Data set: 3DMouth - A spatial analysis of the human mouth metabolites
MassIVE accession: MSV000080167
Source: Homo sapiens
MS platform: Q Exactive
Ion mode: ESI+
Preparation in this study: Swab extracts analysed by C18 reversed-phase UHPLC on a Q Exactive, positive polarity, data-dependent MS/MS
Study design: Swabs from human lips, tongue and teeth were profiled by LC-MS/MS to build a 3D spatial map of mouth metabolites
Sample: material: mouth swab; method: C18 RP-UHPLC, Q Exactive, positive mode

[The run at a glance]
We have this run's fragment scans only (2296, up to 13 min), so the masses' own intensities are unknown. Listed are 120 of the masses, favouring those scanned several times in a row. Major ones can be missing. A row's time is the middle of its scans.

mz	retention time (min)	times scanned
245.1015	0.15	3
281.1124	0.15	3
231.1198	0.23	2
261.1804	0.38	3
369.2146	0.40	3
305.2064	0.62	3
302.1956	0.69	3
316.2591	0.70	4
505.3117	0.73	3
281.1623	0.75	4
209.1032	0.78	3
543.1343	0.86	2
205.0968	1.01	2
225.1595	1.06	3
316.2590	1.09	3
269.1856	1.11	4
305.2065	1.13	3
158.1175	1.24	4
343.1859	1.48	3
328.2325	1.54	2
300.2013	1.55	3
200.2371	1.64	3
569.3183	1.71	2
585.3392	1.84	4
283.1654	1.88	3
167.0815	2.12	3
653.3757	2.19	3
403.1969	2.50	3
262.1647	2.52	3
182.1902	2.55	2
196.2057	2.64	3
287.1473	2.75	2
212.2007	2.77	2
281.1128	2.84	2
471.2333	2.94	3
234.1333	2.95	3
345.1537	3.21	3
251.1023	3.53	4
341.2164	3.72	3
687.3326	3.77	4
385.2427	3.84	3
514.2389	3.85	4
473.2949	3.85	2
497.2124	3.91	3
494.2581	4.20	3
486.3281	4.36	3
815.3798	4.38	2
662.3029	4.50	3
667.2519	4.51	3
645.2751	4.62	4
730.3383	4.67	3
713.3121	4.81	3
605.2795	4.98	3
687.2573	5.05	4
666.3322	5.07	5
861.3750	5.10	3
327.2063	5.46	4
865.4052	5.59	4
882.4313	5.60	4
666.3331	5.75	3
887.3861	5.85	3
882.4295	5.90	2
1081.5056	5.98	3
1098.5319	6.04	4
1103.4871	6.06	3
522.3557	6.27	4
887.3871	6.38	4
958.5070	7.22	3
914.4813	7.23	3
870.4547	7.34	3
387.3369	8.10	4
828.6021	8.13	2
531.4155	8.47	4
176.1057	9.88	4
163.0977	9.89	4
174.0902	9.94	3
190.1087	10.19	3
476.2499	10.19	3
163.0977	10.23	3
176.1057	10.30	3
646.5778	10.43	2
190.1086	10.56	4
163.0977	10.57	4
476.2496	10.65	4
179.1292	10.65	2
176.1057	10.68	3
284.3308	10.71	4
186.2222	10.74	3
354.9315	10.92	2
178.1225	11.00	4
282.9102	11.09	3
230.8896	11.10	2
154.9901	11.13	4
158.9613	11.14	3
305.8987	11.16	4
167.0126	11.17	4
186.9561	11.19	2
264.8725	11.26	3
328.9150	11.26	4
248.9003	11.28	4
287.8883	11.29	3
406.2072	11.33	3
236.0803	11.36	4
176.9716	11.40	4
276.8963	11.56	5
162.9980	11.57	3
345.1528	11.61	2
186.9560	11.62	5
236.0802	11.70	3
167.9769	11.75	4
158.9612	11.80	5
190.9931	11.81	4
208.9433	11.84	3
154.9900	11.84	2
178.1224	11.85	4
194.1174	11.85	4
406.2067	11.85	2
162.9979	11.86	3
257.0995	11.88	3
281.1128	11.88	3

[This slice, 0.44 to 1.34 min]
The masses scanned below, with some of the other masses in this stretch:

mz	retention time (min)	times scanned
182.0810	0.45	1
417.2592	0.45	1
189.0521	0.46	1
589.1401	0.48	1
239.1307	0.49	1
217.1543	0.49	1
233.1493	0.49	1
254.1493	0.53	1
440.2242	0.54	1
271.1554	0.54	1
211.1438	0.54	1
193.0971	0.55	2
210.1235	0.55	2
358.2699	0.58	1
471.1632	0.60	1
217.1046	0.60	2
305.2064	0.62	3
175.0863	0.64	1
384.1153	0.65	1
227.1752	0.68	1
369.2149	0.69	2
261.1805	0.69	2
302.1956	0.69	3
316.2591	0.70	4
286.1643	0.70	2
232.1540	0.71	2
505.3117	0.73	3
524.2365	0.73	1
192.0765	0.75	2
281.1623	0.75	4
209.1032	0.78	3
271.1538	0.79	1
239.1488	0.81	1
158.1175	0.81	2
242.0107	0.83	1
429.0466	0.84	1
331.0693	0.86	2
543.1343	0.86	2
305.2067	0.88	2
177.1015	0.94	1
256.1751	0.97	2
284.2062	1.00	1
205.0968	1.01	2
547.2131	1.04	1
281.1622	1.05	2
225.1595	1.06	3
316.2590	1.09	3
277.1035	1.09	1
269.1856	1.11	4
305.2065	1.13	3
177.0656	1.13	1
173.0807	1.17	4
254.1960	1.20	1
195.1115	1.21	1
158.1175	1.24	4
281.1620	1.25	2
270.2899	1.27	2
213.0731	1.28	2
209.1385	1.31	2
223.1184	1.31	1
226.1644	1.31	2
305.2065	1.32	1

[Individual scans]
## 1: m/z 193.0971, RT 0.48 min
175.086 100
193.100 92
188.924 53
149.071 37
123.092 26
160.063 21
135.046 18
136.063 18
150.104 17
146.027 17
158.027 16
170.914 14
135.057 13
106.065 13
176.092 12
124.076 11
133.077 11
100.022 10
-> Losses from the precursor: H2O to 175.086, C2H4O2 to 133.077. Low-mass fragments fit 133.077 C8H9N2+, 123.092 C7H11N2+, 106.065 C7H8N+.

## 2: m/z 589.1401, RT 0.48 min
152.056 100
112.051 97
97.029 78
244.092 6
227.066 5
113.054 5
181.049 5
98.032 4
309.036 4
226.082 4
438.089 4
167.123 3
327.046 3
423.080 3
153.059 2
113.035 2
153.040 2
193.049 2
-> [M+H]+ of C19H25N8O12P; a weak lead is Nc1ccn(C2OC(COP(=O)(O)OC3C(CO)OC(n4cnc5c(=O)[nH]c(N)nc54)C3O)C(O)C2O)c(=O)n1 or something close to it. Confidence 0.52.
Chance of each structure for C19H25N8O12P [M+H]+:
- Nc1ccn(C2OC(COP(=O)(O)OC3C(CO)OC(n4cnc5c(=O)[nH]c(N)nc54)C3O)C(O)C2O)c(=O)n1, p=0.16
- Nc1ccn(C2OC(CO)C(OP(=O)(O)OCC3OC(n4cnc5c(=O)[nH]c(N)nc54)C(O)C3O)C2O)c(=O)n1, p=0.06
- N=c1ccn(C2OC(CO)C(O)C2OP(=O)(O)OCC2OC(n3cnc4c(O)nc(=N)[nH]c43)C(O)C2O)c(O)n1, p=0.03
- not listed, p=0.75
Peaks:
- 97.029: C5H5O2+
- 112.051: C4H6N3O+

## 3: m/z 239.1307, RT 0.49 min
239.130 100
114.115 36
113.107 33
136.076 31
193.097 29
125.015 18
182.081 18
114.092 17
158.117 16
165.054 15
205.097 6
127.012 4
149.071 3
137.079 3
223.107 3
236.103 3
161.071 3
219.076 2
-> Low-mass fragments fit 113.107 C6H13N2+.

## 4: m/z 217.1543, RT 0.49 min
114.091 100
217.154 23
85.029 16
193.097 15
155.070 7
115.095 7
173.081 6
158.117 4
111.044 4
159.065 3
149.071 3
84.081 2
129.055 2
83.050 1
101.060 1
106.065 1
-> Likely formula C10H20N2O3 ([M+H]+, ion C10H21N2O3+). Confidence 0.85.
Peaks:
- 85.029: C4H5O2+ (C6H16N2O lost)
- 111.044: C6H7O2+
- 114.091: C6H12NO+ (C4H9NO2 lost)
- 158.117: C8H16NO2+ (C2H5NO lost)
- 217.154: precursor

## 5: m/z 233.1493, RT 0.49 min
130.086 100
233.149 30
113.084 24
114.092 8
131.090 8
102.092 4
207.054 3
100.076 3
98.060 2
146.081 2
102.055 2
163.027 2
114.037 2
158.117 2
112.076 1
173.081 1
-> Likely formula C10H20N2O4 ([M+H]+, ion C10H21N2O4+). Confidence 0.88.
Chance of each structure for C10H20N2O4 [M+H]+:
- [O-][N+]1(CC[N+]2([O-])CCOCC2)CCOCC1 (in silico), p=0.12
- not listed, p=0.88
Peaks:
- 102.092: C5H12NO+ (C5H9NO3 lost)
- 114.092: C6H12NO+ (C4H9NO3 lost)
- 130.086: C6H12NO2+ (C4H9NO2 lost)
- 233.149: precursor

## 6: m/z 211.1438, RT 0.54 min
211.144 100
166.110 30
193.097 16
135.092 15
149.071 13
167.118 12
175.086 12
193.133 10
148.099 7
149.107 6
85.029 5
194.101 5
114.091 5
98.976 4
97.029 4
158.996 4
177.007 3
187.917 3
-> Likely formula C11H18N2O2 ([M+H]+, ion C11H19N2O2+). Confidence 0.97.
Chance of each structure for C11H18N2O2 [M+H]+:
- 2-[3-(2-hydroxyethylamino)-2-methylanilino]ethanol, Cc1c(NCCO)cccc1NCCO, p=0.18
- 2-[4-amino-N-(2-hydroxyethyl)-3-methylanilino]ethanol, Cc1cc(N(CCO)CCO)ccc1N, p=0.12
- not listed, p=0.70
Peaks:
- 85.029: C4H5O2+ (C7H14N2 lost)
- 97.029: C5H5O2+ (C6H14N2 lost)
- 114.091: C6H12NO+ (C5H7NO lost)
- 135.092: C8H11N2+ (C3H8O2 lost)
- 148.099: C9H12N2+•
- 149.071: C8H9N2O+
- 149.107: C9H13N2+ (C2H6O2 lost)
- 166.110: C9H14N2O+•
- 167.118: C9H15N2O+ (C2H4O lost)
- 193.133: C11H17N2O+ (H2O lost)
- 211.144: precursor

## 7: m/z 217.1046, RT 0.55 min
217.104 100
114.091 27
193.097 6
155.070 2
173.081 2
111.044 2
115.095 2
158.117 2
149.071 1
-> Low-mass fragments fit 114.091 C6H12NO+.

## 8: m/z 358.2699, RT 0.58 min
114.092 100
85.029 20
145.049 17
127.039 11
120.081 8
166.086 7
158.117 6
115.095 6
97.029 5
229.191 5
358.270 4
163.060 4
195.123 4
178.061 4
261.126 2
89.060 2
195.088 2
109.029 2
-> Low-mass fragments fit 120.081 C8H10N+, 114.092 C6H12NO+, 85.029 C4H5O2+. Ranked ion formulas (unconfirmed): C18H36N3O4+, score 0.47.

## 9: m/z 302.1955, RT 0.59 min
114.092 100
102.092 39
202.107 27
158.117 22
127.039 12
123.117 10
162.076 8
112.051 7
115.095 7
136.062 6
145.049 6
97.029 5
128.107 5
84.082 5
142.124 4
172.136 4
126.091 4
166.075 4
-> Ranked ion formulas (unconfirmed): C15H28NO5+, score 0.70. If right, neutral C15H27NO5, [M+H]+. If C15H28NO5+: assigned product ions: 202.107 C9H16NO4+, 162.076 C6H12NO4+, 158.117 C8H16NO2+, 145.049 C6H9O4+, 128.107 C7H14NO+, 127.039 C6H7O3+, 123.117 C9H15+, 114.092 C6H12NO+, 102.092 C5H12NO+, 97.029 C5H5O2+.

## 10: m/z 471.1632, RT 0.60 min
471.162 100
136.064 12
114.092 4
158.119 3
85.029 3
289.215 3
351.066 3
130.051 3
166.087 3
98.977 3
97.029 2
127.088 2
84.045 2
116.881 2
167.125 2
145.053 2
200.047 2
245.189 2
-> Low-mass fragments fit 166.087 C9H12NO2+, 97.029 C5H5O2+, 85.029 C4H5O2+, 84.045 C4H6NO+.

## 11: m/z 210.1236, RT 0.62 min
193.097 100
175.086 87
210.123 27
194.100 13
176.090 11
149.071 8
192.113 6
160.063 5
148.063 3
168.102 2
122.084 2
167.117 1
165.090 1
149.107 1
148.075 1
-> Likely formula C10H15N3O2 ([M+H]+, ion C10H16N3O2+). Confidence 0.98.
Peaks:
- 149.071: C8H9N2O+ (C2H7NO lost)
- 175.086: C10H11N2O+ (H2O + NH3 lost)
- 192.113: C10H14N3O+ (H2O lost)
- 193.097: C10H13N2O2+ (NH3 lost)
- 210.123: precursor

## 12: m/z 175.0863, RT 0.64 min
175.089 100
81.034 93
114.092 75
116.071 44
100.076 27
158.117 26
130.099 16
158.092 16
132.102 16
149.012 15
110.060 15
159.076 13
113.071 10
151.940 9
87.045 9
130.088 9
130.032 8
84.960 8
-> Low-mass fragments fit 113.071 C5H9N2O+, 110.060 C6H8NO+, 100.076 C5H10NO+, 81.034 C5H5O+.

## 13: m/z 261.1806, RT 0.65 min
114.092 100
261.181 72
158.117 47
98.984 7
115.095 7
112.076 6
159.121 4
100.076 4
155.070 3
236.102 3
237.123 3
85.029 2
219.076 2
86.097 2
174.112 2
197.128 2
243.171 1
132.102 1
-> Likely formula C12H24N2O4 ([M+H]+, ion C12H25N2O4+). Confidence 0.96.
Chance of each structure for C12H24N2O4 [M+H]+:
- [O-][N+]1(CCOCCN2CCOCC2)CCOCC1 (in silico), p=0.12
- not listed, p=0.88
Peaks:
- 100.076: C5H10NO+ (C7H15NO3 lost)
- 112.076: C6H10NO+ (C6H15NO3 lost)
- 114.092: C6H12NO+ (C6H13NO3 lost)
- 158.117: C8H16NO2+ (C4H9NO2 lost)
- 261.181: precursor

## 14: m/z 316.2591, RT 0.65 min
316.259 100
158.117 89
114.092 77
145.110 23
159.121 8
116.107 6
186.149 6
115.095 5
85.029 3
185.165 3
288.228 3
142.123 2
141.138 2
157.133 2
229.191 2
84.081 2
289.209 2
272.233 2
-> Low-mass fragments fit 116.107 C6H14NO+, 114.092 C6H12NO+. Ranked ion formulas (unconfirmed): C16H34N3O3+, score 0.43.

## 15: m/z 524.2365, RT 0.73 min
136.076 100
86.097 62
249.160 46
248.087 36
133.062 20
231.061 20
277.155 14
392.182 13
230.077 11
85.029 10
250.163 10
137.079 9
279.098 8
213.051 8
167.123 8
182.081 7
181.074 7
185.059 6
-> Likely formula C23H33N5O9 ([M+H]+, ion C23H34N5O9+). Confidence 0.97.
Peaks:
- 85.029: C4H5O2+
- 86.097: C5H12N+
- 136.076: C8H10NO+
- 182.081: C9H12NO3+
- 213.051: C8H9N2O5+
- 230.077: C8H12N3O5+
- 231.061: C8H11N2O6+
- 248.087: C8H14N3O6+
- 249.160: C14H21N2O2+
- 277.155: C15H21N2O3+
- 279.098: C13H15N2O5+
- 392.182: C19H26N3O6+ (C4H8N2O3 lost)

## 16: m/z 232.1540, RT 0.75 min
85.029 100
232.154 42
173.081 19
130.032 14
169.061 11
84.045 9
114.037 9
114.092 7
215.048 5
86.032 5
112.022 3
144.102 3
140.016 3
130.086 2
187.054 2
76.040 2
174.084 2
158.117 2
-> Level 3: CAR 4:0 | C11H21NO4 | [M+H]+. The spectrum gives chain length, not branching or attachment site.
Peaks:
- 84.045: C4H6NO+ (C7H16O3 lost)
- 85.029: C4H5O2+ (C7H17NO2 lost)
- 114.092: C6H12NO+ (C5H10O3 lost)
- 173.081: C8H13O4+ (C3H9N lost)
- 232.154: precursor

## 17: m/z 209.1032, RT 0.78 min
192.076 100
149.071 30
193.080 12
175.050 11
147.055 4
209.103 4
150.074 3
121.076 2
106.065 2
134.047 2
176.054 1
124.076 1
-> Ion formula C9H13N4O2+; adduct and structure open. Confidence 1.00.
Chance of each structure:
- [3-(carbamoylamino)-4-methylphenyl]urea, Cc1ccc(NC(N)=O)cc1NC(N)=O as [M+H]+, p=0.19
- [3-(carbamoylamino)-2-methylphenyl]urea, Cc1c(NC(N)=O)cccc1NC(N)=O as [M+H]+, p=0.06
- (3-isocyanato-4-methylphenyl)urea, Cc1ccc(NC(N)=O)cc1N=C=O as [M+NH4]+, p=0.05
- not listed, p=0.70
Peaks:
- 147.055: C8H7N2O+ (CH6N2O lost)
- 149.071: C8H9N2O+ (CH4N2O lost)
- 192.076: C9H10N3O2+ (NH3 lost)
- 209.103: precursor

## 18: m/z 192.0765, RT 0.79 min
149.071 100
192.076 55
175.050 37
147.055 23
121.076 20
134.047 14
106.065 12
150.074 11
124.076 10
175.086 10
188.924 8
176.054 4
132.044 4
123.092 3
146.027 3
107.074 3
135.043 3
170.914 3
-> Ion formula C9H10N3O2+; adduct and structure open. Confidence 1.00.
Peaks:
- 106.065: C7H8N+ (C2H2N2O2 lost)
- 121.076: C7H9N2+ (C2HNO2 lost)
- 124.076: C7H10NO+ (C2N2O lost)
- 134.047: C7H6N2O+•
- 147.055: C8H7N2O+ (CH3NO lost)
- 149.071: C8H9N2O+ (HNCO lost)
- 175.050: C9H7N2O2+ (NH3 lost)
- 192.076: precursor

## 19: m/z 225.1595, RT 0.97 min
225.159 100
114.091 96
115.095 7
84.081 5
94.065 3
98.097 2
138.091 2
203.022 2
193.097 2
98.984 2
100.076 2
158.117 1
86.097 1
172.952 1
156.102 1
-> Likely formula C12H20N2O2 ([M+H]+, ion C12H21N2O2+). Confidence 0.97.
Peaks:
- 84.081: C5H10N+ (C7H11NO2 lost)
- 114.091: C6H12NO+ (C6H9NO lost)
- 225.159: precursor

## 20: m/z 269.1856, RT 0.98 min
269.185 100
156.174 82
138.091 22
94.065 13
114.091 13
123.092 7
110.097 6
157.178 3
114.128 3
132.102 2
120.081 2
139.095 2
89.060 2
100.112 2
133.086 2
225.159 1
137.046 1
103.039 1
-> Ion formula C14H25N2O3+; adduct and structure open. Confidence 0.96.
Peaks:
- 94.065: C6H8N+ (C8H17NO3 lost)
- 110.097: C7H12N+ (C7H13NO3 lost)
- 114.091: C6H12NO+ (C8H13NO2 lost)
- 123.092: C7H11N2+ (C7H14O3 lost)
- 138.091: C8H12NO+ (C6H13NO2 lost)
- 156.174: C10H22N+ (C4H3NO3 lost)
- 269.185: precursor

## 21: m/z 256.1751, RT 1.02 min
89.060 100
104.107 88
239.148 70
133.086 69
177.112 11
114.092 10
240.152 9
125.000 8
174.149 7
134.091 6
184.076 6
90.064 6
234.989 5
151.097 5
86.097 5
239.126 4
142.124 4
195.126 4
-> Ion formula C10H26NO6+; adduct and structure open. Confidence 1.00.
Peaks:
- 89.060: C4H9O2+
- 133.086: C6H13O3+
- 151.097: C6H15O4+ (C4H11NO2 lost)
- 174.149: C9H20NO2+
- 177.112: C8H17O4+
- 239.148: C10H23O6+ (NH3 lost)

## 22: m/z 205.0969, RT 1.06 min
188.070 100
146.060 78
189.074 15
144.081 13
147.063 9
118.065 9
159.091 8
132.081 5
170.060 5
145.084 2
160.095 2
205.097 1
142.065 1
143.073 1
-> Neutral formula C11H12N2O2 ([M+H]+); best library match Tryptophan, SMILES c1(CC(N)C(=O)O)c[nH]c2ccccc12. Could also be O=C(O)CNCc1c[nH]c2ccccc12.
Peaks:
- 118.065: C8H8N+ (C3H5NO2 lost)
- 132.081: C9H10N+ (C2H3NO2 lost)
- 142.065: C10H8N+ (CH5NO2 lost)
- 144.081: C10H10N+ (CH3NO2 lost)
- 146.060: C9H8NO+ (C2H5NO lost)
- 159.091: C10H11N2+ (CH2O2 lost)
- 170.060: C11H8NO+ (H2O + NH3 lost)
- 188.070: C11H10NO2+ (NH3 lost)
- 205.097: precursor

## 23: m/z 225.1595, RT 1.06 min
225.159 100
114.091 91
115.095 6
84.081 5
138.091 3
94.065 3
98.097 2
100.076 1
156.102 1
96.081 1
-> Likely formula C12H20N2O2 ([M+H]+, ion C12H21N2O2+). Confidence 0.97.
Peaks:
- 84.081: C5H10N+ (C7H11NO2 lost)
- 114.091: C6H12NO+ (C6H9NO lost)
- 225.159: precursor

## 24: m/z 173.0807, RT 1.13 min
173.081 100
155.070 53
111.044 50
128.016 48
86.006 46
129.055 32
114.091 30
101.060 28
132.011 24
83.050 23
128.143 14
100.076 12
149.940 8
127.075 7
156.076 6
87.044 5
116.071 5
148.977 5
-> Ion formula C8H13O4+; adduct and structure open. Confidence 0.99.
Chance of each structure:
- 1,4-dioxecane-5,10-dione, O=C1CCCCC(=O)OCCO1 as [M+H]+, p=0.10
- 6-(2-hydroxyethoxy)-6-oxohexanoic acid, O=C(O)CCCCC(=O)OCCO as [M+H-H2O]+, p=0.07
- not listed, p=0.83
Peaks:
- 83.050: C5H7O+ (C3H6O3 lost)
- 87.044: C4H7O2+ (C4H6O2 lost)
- 101.060: C5H9O2+ (C3H4O2 lost)
- 111.044: C6H7O2+ (C2H6O2 lost)
- 127.075: C7H11O2+ (CH2O2 lost)
- 129.055: C6H9O3+ (C2H4O lost)
- 173.081: precursor

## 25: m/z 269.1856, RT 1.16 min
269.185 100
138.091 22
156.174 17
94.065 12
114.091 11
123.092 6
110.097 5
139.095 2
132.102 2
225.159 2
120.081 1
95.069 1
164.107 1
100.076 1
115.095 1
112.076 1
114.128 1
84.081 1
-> Ion formula C14H25N2O3+; adduct and structure open. Confidence 0.96.
Peaks:
- 94.065: C6H8N+ (C8H17NO3 lost)
- 100.076: C5H10NO+ (C9H15NO2 lost)
- 110.097: C7H12N+ (C7H13NO3 lost)
- 114.091: C6H12NO+ (C8H13NO2 lost)
- 120.081: C8H10N+ (C6H15NO3 lost)
- 123.092: C7H11N2+ (C7H14O3 lost)
- 132.102: C6H14NO2+ (C8H11NO lost)
- 138.091: C8H12NO+ (C6H13NO2 lost)
- 156.174: C10H22N+ (C4H3NO3 lost)
- 164.107: C10H14NO+ (C4H11NO2 lost)
- 225.159: C12H21N2O2+ (C2H4O lost)
- 269.185: precursor

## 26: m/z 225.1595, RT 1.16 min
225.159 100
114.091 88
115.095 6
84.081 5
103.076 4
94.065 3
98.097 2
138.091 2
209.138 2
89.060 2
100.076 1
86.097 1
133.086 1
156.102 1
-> Likely formula C12H20N2O2 ([M+H]+, ion C12H21N2O2+). Confidence 0.97.
Peaks:
- 84.081: C5H10N+ (C7H11NO2 lost)
- 103.076: C5H11O2+ (C7H10N2 lost)
- 114.091: C6H12NO+ (C6H9NO lost)
- 225.159: precursor

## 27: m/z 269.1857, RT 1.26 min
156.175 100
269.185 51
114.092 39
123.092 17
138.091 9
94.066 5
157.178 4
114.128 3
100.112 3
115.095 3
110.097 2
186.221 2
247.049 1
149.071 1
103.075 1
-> Ion formula C14H25N2O3+; adduct and structure open. Confidence 0.96.
Peaks:
- 94.066: C6H8N+ (C8H17NO3 lost)
- 114.092: C6H12NO+ (C8H13NO2 lost)
- 123.092: C7H11N2+ (C7H14O3 lost)
- 138.091: C8H12NO+ (C6H13NO2 lost)
- 156.175: C10H22N+ (C4H3NO3 lost)
- 269.185: precursor

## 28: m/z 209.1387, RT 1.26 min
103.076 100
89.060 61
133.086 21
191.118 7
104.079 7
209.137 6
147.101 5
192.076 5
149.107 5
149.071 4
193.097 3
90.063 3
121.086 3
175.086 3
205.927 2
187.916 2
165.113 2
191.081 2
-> [M+H]+ of C9H20O5, probably COCCOCCOCCOCCO. Confidence 0.74.
Chance of each structure for C9H20O5 [M+H]+:
- COCCOCCOCCOCCO, p=0.74
- not listed, p=0.26
Peaks:
- 89.060: C4H9O2+ (C5H12O3 lost)
- 103.076: C5H11O2+ (*CCOCCOC)
- 133.086: C6H13O3+ (C3H8O2 lost)
- 147.101: C7H15O3+ (*CCOCCOCCOC)
- 209.137: precursor

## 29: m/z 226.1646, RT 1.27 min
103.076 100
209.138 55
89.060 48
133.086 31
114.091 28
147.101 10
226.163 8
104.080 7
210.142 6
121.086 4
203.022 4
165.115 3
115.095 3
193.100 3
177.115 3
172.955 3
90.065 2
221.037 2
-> Comes out with scan 28, and the two masses fit one molecule, C9H20O5, as [M+H]+ there and [M+NH4]+ here. So this ion is probably C9H24NO5+.
Peaks:
- 89.060: C4H9O2+
- 103.076: C5H11O2+
- 121.086: C5H13O3+ (C4H11NO2 lost)
- 133.086: C6H13O3+
- 147.101: C7H15O3+
- 209.138: C9H21O5+ (NH3 lost)
- 226.163: precursor

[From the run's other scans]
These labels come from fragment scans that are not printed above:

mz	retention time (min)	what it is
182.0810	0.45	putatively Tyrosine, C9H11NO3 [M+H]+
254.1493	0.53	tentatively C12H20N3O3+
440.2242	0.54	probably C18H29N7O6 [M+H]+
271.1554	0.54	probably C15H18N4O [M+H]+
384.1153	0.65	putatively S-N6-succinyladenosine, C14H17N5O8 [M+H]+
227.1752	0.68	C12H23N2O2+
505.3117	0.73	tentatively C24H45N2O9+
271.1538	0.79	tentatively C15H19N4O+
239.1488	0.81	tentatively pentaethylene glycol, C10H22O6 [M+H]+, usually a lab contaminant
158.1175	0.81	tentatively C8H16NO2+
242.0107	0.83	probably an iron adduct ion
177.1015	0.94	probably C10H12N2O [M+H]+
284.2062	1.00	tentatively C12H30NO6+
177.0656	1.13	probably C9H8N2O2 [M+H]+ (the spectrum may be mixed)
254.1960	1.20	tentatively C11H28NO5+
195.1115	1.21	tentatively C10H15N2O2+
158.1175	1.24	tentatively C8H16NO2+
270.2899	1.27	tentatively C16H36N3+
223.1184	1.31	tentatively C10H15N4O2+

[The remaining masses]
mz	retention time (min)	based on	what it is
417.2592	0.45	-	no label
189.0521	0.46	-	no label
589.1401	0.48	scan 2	tentatively Nc1ccn(C2OC(COP(=O)(O)OC3C(CO)OC(n4cnc5c(=O)[nH]c(N)nc54)C3O)C(O)C2O)c(=O)n1 or an isomer, C19H25N8O12P [M+H]+
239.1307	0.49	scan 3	no label
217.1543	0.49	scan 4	probably C10H20N2O3 [M+H]+
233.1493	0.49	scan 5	probably C10H20N2O4 [M+H]+
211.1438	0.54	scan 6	probably C11H18N2O2 [M+H]+
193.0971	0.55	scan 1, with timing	probably [M+H-NH3]+ of the molecule that gives 210.1235 (C10H15N3O2)
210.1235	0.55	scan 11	probably C10H15N3O2 [M+H]+
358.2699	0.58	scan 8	no label
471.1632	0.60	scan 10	no label
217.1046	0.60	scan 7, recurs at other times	no label (perhaps background, or a peak's tail)
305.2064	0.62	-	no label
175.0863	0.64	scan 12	no label
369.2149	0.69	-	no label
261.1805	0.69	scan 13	probably C12H24N2O4 [M+H]+
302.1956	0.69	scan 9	no label
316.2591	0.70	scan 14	no label
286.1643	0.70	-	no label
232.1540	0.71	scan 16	CAR 4:0, C11H21NO4 [M+H]+
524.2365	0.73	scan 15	probably C23H33N5O9 [M+H]+
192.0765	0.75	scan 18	C9H10N3O2+
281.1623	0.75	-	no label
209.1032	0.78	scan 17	C9H13N4O2+
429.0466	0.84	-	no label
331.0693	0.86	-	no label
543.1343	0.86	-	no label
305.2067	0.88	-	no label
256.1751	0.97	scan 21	C10H26NO6+
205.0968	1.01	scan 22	putatively Tryptophan or an isomer, C11H12N2O2 [M+H]+
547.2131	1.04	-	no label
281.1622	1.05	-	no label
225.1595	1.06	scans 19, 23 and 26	probably C12H20N2O2 [M+H]+
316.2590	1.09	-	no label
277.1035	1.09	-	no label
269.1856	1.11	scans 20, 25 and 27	C14H25N2O3+
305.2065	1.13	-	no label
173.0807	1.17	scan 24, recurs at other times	C8H13O4+ (perhaps background, or a peak's tail)
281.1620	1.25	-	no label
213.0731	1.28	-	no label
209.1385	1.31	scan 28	likely COCCOCCOCCOCCO, C9H20O5 [M+H]+, usually a lab contaminant
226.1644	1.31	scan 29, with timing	probably [M+NH4]+ of the molecule that gives 209.1385 (likely COCCOCCOCCOCCO), usually a lab contaminant
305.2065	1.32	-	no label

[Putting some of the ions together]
- At 0.55 min, 2 masses probably come from one molecule, C10H15N3O2: 210.1235 [M+H]+ and 193.0971 [M+H-NH3]+.
- At 1.31 min, 2 masses probably come from one molecule, likely COCCOCCOCCOCCO (C9H20O5), usually a lab contaminant: 209.1385 [M+H]+ and 226.1644 [M+NH4]+.